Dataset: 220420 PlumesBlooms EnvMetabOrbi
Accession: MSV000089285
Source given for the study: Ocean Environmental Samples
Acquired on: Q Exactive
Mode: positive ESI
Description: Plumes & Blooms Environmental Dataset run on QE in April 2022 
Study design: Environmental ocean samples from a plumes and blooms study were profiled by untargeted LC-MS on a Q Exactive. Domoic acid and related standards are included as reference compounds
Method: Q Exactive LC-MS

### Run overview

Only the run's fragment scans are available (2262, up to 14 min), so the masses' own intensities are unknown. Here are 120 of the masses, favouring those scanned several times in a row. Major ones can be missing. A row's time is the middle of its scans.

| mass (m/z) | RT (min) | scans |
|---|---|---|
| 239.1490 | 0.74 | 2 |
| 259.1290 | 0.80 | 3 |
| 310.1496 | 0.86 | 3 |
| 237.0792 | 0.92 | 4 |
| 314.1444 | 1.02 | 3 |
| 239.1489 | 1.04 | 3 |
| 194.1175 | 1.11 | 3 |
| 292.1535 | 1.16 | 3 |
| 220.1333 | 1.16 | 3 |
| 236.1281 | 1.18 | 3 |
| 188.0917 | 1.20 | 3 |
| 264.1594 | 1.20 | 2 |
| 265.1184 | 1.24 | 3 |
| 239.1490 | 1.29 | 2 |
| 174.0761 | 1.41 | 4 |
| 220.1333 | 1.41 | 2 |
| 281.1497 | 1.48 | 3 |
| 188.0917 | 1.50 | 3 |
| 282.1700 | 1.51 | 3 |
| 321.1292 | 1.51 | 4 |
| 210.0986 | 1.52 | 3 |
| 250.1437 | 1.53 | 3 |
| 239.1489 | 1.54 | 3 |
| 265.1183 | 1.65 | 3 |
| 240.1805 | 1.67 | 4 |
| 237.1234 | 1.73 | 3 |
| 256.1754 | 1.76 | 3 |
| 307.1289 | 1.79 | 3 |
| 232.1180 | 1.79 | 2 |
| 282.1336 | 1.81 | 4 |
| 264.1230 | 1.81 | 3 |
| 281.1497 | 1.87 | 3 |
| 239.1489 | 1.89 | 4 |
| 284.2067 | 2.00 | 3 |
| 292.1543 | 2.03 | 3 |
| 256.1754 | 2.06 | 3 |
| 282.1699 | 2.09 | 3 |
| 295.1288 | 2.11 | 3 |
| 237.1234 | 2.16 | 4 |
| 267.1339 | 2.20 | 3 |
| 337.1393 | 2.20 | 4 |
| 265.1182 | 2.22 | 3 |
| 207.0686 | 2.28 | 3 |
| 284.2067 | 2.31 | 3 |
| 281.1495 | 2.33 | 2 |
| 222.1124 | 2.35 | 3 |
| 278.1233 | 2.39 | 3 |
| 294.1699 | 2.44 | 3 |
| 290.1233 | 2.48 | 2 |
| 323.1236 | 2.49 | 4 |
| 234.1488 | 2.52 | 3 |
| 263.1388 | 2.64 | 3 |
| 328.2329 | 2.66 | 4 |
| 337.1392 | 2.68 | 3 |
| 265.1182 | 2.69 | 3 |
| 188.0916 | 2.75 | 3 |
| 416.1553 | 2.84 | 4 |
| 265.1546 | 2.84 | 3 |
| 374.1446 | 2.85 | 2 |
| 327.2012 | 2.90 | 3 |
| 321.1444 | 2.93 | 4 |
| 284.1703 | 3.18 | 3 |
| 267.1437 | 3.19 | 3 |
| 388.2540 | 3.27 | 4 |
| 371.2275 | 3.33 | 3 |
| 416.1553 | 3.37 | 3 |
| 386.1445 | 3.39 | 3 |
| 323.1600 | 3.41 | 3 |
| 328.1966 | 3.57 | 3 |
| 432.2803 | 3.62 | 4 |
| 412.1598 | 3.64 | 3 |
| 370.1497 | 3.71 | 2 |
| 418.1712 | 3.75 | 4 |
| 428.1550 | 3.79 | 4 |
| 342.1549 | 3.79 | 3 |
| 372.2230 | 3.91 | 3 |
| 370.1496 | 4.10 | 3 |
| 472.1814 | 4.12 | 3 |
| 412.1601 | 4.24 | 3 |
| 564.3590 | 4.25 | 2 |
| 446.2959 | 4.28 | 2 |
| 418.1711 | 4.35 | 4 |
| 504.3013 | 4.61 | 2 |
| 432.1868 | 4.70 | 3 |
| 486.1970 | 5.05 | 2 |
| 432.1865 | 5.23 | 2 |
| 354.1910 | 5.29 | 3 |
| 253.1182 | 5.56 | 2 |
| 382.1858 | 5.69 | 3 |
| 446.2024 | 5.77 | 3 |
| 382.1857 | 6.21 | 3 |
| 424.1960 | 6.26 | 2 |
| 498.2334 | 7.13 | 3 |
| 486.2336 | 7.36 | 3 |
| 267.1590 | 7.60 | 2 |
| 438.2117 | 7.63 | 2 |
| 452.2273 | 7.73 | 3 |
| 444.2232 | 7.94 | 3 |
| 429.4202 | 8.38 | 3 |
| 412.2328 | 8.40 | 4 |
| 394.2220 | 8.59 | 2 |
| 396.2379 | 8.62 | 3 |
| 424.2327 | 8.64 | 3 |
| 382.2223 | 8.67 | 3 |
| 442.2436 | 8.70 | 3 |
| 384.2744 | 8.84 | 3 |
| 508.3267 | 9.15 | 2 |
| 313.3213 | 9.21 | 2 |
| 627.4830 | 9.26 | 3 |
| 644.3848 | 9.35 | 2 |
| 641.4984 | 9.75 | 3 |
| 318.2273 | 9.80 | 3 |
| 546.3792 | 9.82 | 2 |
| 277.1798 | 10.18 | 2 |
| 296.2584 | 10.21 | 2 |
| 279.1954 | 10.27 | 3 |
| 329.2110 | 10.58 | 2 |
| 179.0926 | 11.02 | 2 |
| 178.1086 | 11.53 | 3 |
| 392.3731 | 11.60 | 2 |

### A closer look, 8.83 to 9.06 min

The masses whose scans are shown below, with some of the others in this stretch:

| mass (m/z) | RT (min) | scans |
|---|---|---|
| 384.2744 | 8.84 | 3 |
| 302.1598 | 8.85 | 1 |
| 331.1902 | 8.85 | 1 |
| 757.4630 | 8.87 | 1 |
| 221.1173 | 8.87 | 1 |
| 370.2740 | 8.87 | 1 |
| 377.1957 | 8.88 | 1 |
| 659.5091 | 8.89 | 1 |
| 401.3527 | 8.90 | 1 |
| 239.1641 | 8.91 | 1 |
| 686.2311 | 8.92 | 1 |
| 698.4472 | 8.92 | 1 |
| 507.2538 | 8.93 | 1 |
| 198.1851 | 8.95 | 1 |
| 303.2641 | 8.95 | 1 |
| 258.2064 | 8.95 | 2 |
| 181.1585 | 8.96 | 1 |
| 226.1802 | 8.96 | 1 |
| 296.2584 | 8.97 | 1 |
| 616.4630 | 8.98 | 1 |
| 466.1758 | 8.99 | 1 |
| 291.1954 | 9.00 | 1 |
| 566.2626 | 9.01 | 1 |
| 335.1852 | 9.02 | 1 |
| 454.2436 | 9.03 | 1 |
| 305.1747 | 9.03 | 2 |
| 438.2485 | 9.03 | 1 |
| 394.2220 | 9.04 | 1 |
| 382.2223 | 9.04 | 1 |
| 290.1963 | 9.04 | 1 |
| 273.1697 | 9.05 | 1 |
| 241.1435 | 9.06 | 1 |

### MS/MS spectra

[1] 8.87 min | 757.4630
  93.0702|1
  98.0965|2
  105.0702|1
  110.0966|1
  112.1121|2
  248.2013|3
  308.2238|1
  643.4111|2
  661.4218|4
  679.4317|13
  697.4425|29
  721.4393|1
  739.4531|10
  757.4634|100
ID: Likely formula C42H64N2O10 ([M+H]+, ion C42H65N2O10+). Confidence 0.73.
Chance of each structure for C42H64N2O10 [M+H]+:
  CNCCNCC1(O)C2OC(=O)C=C2C2C(CC3(O)C2(C)CCC2C3(O)CC3CC(C(C)C4CCCC4)CCC4C(O)CCC2(C=O)C34OC(C)=O)C1O (in silico) 0.05
  CNCCNCC1(O)C2OC(=O)C=C2C2C(CC3(OC(C)=O)C2(C)CCC2C3(O)CC3CC(C(C)C4CCCC4)CCC4C(O)CCC2(C=O)C34O)C1O (in silico) 0.03
  CNCCNCC1(O)C2OC(=O)C=C2C2C(CC3(O)C2(C)CCC2C3(O)CC3CC(C(C)C4CCCC4)CCC4C(OC(C)=O)CCC2(C=O)C34O)C1O (in silico) 0.03
  other 0.89
Annotated peaks:
  98.0965 C6H12N+
  112.1121 C7H14N+
  248.2013 C16H26NO+
  643.4111 C40H55N2O5+
  661.4218 C40H57N2O6+
  679.4317 C40H59N2O7+
  697.4425 C40H61N2O8+
  739.4531 C42H63N2O9+
  757.4634 C42H65N2O10+ (precursor)

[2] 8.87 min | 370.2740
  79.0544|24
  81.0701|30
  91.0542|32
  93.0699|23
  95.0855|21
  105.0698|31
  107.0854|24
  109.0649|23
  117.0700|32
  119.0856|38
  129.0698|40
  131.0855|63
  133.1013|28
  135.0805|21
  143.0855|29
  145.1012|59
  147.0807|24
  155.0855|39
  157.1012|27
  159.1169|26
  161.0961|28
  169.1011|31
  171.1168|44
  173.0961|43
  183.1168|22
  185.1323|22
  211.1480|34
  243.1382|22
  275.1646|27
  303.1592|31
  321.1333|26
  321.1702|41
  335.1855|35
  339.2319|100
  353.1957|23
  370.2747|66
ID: Best ion formula, uncertain: C24H36NO2+. Confidence 0.84.
Annotated peaks:
  79.0544 C6H7+
  81.0701 C6H9+
  91.0542 C7H7+
  93.0699 C7H9+
  95.0855 C7H11+
  105.0698 C8H9+
  107.0854 C8H11+
  109.0649 C7H9O+
  117.0700 C9H9+
  119.0856 C9H11+
  129.0698 C10H9+
  131.0855 C10H11+
  133.1013 C10H13+
  135.0805 C9H11O+
  143.0855 C11H11+
  145.1012 C11H13+
  147.0807 C10H11O+
  155.0855 C12H11+
  157.1012 C12H13+
  159.1169 C12H15+
  161.0961 C11H13O+
  169.1011 C13H13+
  171.1168 C13H15+
  173.0961 C12H13O+
  183.1168 C14H15+
  185.1323 C14H17+
  211.1480 C16H19+
  243.1382 C16H19O2+
  339.2319 C23H31O2+
  370.2747 C24H36NO2+ (precursor)

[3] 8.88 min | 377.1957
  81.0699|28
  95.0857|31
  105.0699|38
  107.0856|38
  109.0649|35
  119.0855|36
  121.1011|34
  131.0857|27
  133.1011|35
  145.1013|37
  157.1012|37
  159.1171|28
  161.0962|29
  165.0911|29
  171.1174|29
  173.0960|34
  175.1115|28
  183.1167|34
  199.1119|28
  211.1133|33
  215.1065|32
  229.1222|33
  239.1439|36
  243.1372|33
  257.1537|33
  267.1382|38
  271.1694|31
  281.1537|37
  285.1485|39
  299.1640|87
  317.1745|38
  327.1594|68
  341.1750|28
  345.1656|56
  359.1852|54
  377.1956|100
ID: Likely formula C21H28O6 ([M+H]+, ion C21H29O6+). Confidence 0.86. Class: Prenol lipids.
Annotated peaks:
  81.0699 C6H9+
  95.0857 C7H11+
  105.0699 C8H9+
  107.0856 C8H11+
  109.0649 C7H9O+
  119.0855 C9H11+
  121.1011 C9H13+
  131.0857 C10H11+
  133.1011 C10H13+
  145.1013 C11H13+
  157.1012 C12H13+
  159.1171 C12H15+
  161.0962 C11H13O+
  165.0911 C10H13O2+
  171.1174 C13H15+
  173.0960 C12H13O+
  175.1115 C12H15O+
  183.1167 C14H15+
  199.1119 C14H15O+
  215.1065 C14H15O2+
  229.1222 C15H17O2+
  239.1439 C17H19O+
  243.1372 C16H19O2+
  257.1537 C17H21O2+
  267.1382 C18H19O2+
  271.1694 C18H23O2+
  281.1537 C19H21O2+
  285.1485 C18H21O3+
  299.1640 C19H23O3+
  317.1745 C19H25O4+
  327.1594 C20H23O4+
  341.1750 C21H25O4+
  359.1852 C21H27O5+
  377.1956 C21H29O6+ (precursor)

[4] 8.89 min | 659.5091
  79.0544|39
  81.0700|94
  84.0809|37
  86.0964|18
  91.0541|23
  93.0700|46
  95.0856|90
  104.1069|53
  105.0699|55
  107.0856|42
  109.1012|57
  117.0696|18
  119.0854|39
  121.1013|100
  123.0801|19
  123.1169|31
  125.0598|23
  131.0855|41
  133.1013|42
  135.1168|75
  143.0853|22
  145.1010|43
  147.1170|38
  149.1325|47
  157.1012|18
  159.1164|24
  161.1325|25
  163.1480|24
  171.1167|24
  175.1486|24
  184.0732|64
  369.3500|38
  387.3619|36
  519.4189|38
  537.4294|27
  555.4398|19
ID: Small ions: 171.1167 C13H15+, 163.1480 C12H19+, 161.1325 C12H17+, 159.1164 C12H15+, 157.1012 C12H13+, 149.1325 C11H17+, 147.1170 C11H15+, 145.1010 C11H13+, 143.0853 C11H11+, 135.1168 C10H15+, 133.1013 C10H13+, 131.0855 C10H11+, 125.0598 C7H9O2+, 123.1169 C9H15+, 123.0801 C8H11O+, 121.1013 C9H13+, 119.0854 C9H11+, 117.0696 C9H9+, 109.1012 C8H13+, 107.0856 C8H11+, 105.0699 C8H9+, 104.1069 C5H14NO+, 95.0856 C7H11+, 93.0700 C7H9+, 91.0541 C7H7+, 86.0964 C5H12N+, 84.0809 C5H10N+, 81.0700 C6H9+, 79.0544 C6H7+. Commonly read as 104.1069 (choline), 91.0541 (benzyl or tropylium), 84.0809 (lysine or pipecolate immonium), though other structures fit. No formula scored well. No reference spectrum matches.

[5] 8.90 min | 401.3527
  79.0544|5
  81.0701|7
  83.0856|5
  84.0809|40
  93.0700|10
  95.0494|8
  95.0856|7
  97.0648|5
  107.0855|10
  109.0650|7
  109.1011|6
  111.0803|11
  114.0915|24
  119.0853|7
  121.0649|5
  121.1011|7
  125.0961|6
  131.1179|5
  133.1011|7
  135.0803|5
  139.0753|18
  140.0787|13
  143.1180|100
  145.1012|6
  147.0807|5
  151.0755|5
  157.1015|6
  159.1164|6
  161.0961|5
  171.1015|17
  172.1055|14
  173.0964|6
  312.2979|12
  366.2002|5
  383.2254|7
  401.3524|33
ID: Small ions: 171.1015 C9H15O3+, 159.1164 C12H15+, 157.1015 C12H13+, 145.1012 C11H13+, 143.1180 C7H15N2O+, 139.0753 C8H11O2+, 135.0803 C9H11O+, 133.1011 C10H13+, 131.1179 C6H15N2O+, 125.0961 C8H13O+, 121.1011 C9H13+, 121.0649 C8H9O+, 119.0853 C9H11+, 114.0915 C6H12NO+, 111.0803 C7H11O+, 109.1011 C8H13+, 109.0650 C7H9O+, 107.0855 C8H11+, 95.0856 C7H11+, 95.0494 C6H7O+, 93.0700 C7H9+, 84.0809 C5H10N+, 81.0701 C6H9+, 79.0544 C6H7+. Commonly read as 84.0809 (lysine or pipecolate immonium), though other structures fit. Tentative formulas, best first: C26H45N2O+ 0.48. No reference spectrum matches.

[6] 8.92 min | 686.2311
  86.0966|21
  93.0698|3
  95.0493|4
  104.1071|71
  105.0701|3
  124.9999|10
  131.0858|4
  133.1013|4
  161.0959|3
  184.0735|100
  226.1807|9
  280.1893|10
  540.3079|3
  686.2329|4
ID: Small ions: 104.1071 C5H14NO+, 86.0966 C5H12N+. Commonly read as 104.1071 (choline), though other structures fit. No formula scored well. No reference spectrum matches.

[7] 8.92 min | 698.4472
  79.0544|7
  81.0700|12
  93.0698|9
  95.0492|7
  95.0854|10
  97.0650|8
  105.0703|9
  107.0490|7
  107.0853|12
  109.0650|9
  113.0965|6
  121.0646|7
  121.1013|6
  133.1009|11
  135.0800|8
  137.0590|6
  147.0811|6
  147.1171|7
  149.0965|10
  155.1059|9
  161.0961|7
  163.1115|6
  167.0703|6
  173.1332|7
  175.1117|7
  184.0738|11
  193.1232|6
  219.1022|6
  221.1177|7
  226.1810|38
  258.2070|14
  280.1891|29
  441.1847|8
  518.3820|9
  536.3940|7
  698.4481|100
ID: Best ion formula, uncertain: C37H64NO11+. Confidence 0.57.
Chance of each structure for C37H60O11 [M+NH4]+:
  CC(=O)OC(C1CC(C)C2C(O)(O1)C(O)C1(C)C3CCC4C(C)(C)C(OC5OCC(O)C(O)C5O)CCC45CC35CCC21C)C(C)(C)O 0.13
  CC=C1CC2CC(C(C)O)OC(=O)CC(O)CC3CCCC(CC4CCOC(C=CC(C)(C)C(O)(O2)C1OC(=O)CCCCCC)O4)O3 0.04
  CC=C1CC2CC(CO)OC(=O)CC(O)CC3CCCC(CC4CCOC(C=CC(C)(C)C(O)(O2)C1OC(=O)CCCCCCC)O4)O3 0.03
  other 0.80
Annotated peaks:
  79.0544 C6H7+
  81.0700 C6H9+
  93.0698 C7H9+
  95.0492 C6H7O+
  95.0854 C7H11+
  97.0650 C6H9O+
  105.0703 C8H9+
  107.0490 C7H7O+
  107.0853 C8H11+
  109.0650 C7H9O+
  113.0965 C7H13O+
  121.0646 C8H9O+
  121.1013 C9H13+
  133.1009 C10H13+
  135.0800 C9H11O+
  137.0590 C8H9O2+
  147.0811 C10H11O+
  147.1171 C11H15+
  149.0965 C10H13O+
  155.1059 C9H15O2+
  161.0961 C11H13O+
  163.1115 C11H15O+
  167.0703 C9H11O3+
  173.1332 C13H17+
  175.1117 C12H15O+
  193.1232 C12H17O2+
  219.1022 C13H15O3+
  221.1177 C13H17O3+
  226.1810 C13H24NO2+
  258.2070 C14H28NO3+
  536.3940 C31H54NO6+
  698.4481 C37H64NO11+ (precursor)

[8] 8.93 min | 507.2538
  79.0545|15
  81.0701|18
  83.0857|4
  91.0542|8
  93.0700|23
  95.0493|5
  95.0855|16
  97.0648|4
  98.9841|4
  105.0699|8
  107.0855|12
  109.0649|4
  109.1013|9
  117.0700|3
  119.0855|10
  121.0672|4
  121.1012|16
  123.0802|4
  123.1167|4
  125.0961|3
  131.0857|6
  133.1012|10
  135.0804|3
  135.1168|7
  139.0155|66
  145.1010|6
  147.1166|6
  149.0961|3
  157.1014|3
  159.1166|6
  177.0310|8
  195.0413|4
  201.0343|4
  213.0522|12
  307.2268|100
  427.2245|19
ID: Small ions: 159.1166 C12H15+, 147.1166 C11H15+, 145.1010 C11H13+, 135.1168 C10H15+, 133.1012 C10H13+, 131.0857 C10H11+, 121.1012 C9H13+, 119.0855 C9H11+, 109.1013 C8H13+, 107.0855 C8H11+, 105.0699 C8H9+, 95.0855 C7H11+, 95.0493 C6H7O+, 93.0700 C7H9+, 91.0542 C7H7+, 81.0701 C6H9+, 79.0545 C6H7+. No formula scored well. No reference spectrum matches.

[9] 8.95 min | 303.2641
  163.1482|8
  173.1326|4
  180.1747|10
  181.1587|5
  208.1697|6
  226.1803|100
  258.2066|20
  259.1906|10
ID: Best ion formula, uncertain: C16H35N2O3+. Confidence 0.60.
Annotated peaks:
  163.1482 C12H19+
  208.1697 C13H22NO+
  226.1803 C13H24NO2+
  258.2066 C14H28NO3+

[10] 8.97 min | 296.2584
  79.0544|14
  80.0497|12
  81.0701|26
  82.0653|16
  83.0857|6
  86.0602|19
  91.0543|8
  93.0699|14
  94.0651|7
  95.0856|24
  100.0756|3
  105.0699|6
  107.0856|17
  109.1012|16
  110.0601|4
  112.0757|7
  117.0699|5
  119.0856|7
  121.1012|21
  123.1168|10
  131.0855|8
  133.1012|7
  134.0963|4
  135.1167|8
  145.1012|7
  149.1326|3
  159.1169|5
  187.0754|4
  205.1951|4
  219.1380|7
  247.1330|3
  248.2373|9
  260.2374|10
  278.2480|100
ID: Tentatively the lipid SPB 18:3;O2 (C18H33NO2, [M+H]+). Confidence 0.63.
Annotated peaks:
  79.0544 C6H7+
  80.0497 C5H6N+
  81.0701 C6H9+
  82.0653 C5H8N+
  83.0857 C6H11+
  86.0602 C4H8NO+
  91.0543 C7H7+
  93.0699 C7H9+
  94.0651 C6H8N+
  95.0856 C7H11+
  105.0699 C8H9+
  107.0856 C8H11+
  109.1012 C8H13+
  110.0601 C6H8NO+
  112.0757 C6H10NO+
  117.0699 C9H9+
  119.0856 C9H11+
  121.1012 C9H13+
  123.1168 C9H15+
  131.0855 C10H11+
  133.1012 C10H13+
  135.1167 C10H15+
  145.1012 C11H13+
  159.1169 C12H15+
  205.1951 C15H25+
  248.2373 C17H30N+
  260.2374 C18H30N+
  278.2480 C18H32NO+

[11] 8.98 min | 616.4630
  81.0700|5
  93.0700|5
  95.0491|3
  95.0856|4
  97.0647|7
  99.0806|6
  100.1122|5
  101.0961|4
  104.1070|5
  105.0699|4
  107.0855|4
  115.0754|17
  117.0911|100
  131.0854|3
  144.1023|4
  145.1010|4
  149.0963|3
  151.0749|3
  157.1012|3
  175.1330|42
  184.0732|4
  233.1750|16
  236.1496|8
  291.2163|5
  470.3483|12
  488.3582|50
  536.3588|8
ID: Likely PPG (10), CC(O)COC(C)COC(C)COC(C)COC(C)COC(C)COC(C)COC(C)COC(C)COC(C)CO or a close isomer (C30H62O11, [M+NH4]+). Confidence 0.81.
Chance of each structure for C30H62O11 [M+NH4]+:
  PPG (10), CC(O)COC(C)COC(C)COC(C)COC(C)COC(C)COC(C)COC(C)COC(C)COC(C)CO 0.38
  other 0.62
Annotated peaks:
  81.0700 C6H9+
  93.0700 C7H9+
  97.0647 C6H9O+
  99.0806 C6H11O+
  101.0961 C6H13O+
  105.0699 C8H9+
  107.0855 C8H11+
  115.0754 C6H11O2+
  117.0911 C6H13O2+
  175.1330 C9H19O3+
  233.1750 C12H25O4+
  236.1496 C10H22NO5+
  291.2163 C15H31O5+

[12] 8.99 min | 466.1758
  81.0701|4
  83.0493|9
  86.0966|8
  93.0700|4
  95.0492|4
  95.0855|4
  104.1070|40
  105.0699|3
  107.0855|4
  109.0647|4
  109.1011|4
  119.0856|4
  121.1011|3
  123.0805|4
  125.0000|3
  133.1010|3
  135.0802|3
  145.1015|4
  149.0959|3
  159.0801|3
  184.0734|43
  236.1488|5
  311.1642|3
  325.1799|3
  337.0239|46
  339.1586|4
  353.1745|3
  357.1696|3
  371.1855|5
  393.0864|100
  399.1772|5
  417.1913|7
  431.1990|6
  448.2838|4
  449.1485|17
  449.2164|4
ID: Neutral losses: NH3 to 449.1485. Small ions: 104.1070 C5H14NO+, 86.0966 C5H12N+, 83.0493 C5H7O+. Commonly read as 104.1070 (choline), though other structures fit. No formula scored well. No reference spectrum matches.

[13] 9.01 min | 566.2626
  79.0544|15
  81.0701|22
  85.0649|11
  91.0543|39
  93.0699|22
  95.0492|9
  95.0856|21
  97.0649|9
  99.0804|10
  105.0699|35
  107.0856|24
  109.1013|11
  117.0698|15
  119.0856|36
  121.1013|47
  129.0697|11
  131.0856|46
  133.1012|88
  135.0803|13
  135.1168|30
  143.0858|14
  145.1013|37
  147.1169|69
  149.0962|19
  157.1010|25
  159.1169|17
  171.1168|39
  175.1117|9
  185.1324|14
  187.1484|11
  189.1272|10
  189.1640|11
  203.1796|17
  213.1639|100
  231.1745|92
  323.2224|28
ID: Tentatively the lipid SQMG 16:4 (C25H40O11S, [M+NH4]+). Confidence 0.56.
Annotated peaks:
  79.0544 C6H7+
  81.0701 C6H9+
  85.0649 C5H9O+
  91.0543 C7H7+
  93.0699 C7H9+
  95.0492 C6H7O+
  95.0856 C7H11+
  97.0649 C6H9O+
  99.0804 C6H11O+
  105.0699 C8H9+
  107.0856 C8H11+
  109.1013 C8H13+
  117.0698 C9H9+
  119.0856 C9H11+
  121.1013 C9H13+
  129.0697 C10H9+
  131.0856 C10H11+
  133.1012 C10H13+
  135.0803 C9H11O+
  135.1168 C10H15+
  143.0858 C11H11+
  145.1013 C11H13+
  147.1169 C11H15+
  149.0962 C10H13O+
  157.1010 C12H13+
  159.1169 C12H15+
  171.1168 C13H15+
  175.1117 C12H15O+
  185.1324 C14H17+
  187.1484 C14H19+
  189.1272 C13H17O+
  189.1640 C14H21+
  203.1796 C15H23+
  213.1639 C16H21+
  231.1745 C16H23O+
  323.2224 C19H31O4+

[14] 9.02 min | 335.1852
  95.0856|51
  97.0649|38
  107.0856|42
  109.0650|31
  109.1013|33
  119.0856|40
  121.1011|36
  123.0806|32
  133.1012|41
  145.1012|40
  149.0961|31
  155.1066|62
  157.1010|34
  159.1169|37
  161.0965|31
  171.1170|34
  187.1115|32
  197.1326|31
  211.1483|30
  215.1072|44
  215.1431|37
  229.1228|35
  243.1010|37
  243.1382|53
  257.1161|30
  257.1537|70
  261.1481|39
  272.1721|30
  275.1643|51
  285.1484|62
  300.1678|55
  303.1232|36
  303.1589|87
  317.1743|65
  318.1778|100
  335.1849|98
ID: Ion formula C19H27O5+; adduct and structure open. Confidence 1.00.
Annotated peaks:
  95.0856 C7H11+
  97.0649 C6H9O+
  107.0856 C8H11+
  109.0650 C7H9O+
  109.1013 C8H13+
  119.0856 C9H11+
  121.1011 C9H13+
  123.0806 C8H11O+
  133.1012 C10H13+
  145.1012 C11H13+
  149.0961 C10H13O+
  155.1066 C9H15O2+
  157.1010 C12H13+
  159.1169 C12H15+
  161.0965 C11H13O+
  171.1170 C13H15+
  187.1115 C13H15O+
  197.1326 C15H17+
  211.1483 C16H19+
  215.1072 C14H15O2+
  215.1431 C15H19O+
  229.1228 C15H17O2+
  243.1382 C16H19O2+
  257.1537 C17H21O2+
  261.1481 C16H21O3+
  275.1643 C17H23O3+
  285.1484 C18H21O3+
  303.1589 C18H23O4+
  317.1743 C19H25O4+
  335.1849 C19H27O5+ (precursor)

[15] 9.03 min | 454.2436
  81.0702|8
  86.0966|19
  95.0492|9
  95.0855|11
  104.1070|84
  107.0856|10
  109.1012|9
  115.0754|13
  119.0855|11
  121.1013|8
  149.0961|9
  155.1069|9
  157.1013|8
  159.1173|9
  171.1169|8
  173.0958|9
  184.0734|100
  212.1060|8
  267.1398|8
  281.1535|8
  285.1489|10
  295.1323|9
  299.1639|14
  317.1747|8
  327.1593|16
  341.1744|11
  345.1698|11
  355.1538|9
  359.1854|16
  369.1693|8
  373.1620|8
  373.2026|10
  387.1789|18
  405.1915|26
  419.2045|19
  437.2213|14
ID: Small ions: 173.0958 C12H13O+, 171.1169 C13H15+, 159.1173 C12H15+, 157.1013 C12H13+, 155.1069 C9H15O2+, 149.0961 C10H13O+, 121.1013 C9H13+, 119.0855 C9H11+, 115.0754 C6H11O2+, 109.1012 C8H13+, 107.0856 C8H11+, 104.1070 C5H14NO+, 95.0855 C7H11+, 95.0492 C6H7O+, 86.0966 C5H12N+, 81.0702 C6H9+. Commonly read as 104.1070 (choline), though other structures fit. Tentative formulas, best first: C23H36NO8+ 0.44. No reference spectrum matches.

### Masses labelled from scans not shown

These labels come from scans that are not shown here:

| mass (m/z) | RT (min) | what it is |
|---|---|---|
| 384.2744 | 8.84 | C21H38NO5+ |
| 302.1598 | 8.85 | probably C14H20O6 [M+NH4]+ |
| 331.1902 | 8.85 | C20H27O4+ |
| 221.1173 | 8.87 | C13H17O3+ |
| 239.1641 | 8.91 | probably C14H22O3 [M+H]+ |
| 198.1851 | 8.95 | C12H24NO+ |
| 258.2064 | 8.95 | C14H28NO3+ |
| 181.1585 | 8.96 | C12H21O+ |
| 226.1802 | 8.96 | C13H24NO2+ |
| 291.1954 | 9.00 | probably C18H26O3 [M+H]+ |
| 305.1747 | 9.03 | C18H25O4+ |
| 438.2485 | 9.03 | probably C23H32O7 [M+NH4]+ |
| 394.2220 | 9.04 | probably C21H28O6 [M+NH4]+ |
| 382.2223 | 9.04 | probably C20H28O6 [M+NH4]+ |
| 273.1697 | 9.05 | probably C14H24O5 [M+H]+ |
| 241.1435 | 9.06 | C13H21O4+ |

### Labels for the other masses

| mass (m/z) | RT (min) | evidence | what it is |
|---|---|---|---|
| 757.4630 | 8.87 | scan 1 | probably C42H64N2O10 [M+H]+ |
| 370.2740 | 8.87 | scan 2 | tentatively C24H36NO2+ |
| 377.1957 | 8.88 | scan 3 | probably C21H28O6 [M+H]+ |
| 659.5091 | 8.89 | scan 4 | unknown |
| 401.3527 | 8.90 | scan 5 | unknown |
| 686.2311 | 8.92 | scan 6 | unknown |
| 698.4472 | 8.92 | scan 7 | tentatively C37H64NO11+ |
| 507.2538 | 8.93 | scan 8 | unknown |
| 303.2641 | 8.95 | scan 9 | tentatively C16H35N2O3+ |
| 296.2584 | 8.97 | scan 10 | tentatively SPB 18:3;O2, C18H33NO2 [M+H]+ |
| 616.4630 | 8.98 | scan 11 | likely PPG (10) or an isomer, C30H62O11 [M+NH4]+, usually a lab contaminant |
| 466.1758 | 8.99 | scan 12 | unknown |
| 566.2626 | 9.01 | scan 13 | tentatively SQMG 16:4, C25H40O11S [M+NH4]+ |
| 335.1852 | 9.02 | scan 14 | C19H27O5+ |
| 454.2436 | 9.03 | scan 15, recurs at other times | unknown (perhaps background, or a peak's tail) |
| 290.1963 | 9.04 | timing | probably [M+NH4]+ of the molecule that gives 273.1697 (C14H24O5) |

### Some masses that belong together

- At 9.05 min, 2 masses probably come from one molecule, C14H24O5: 273.1697 [M+H]+ and 290.1963 [M+NH4]+.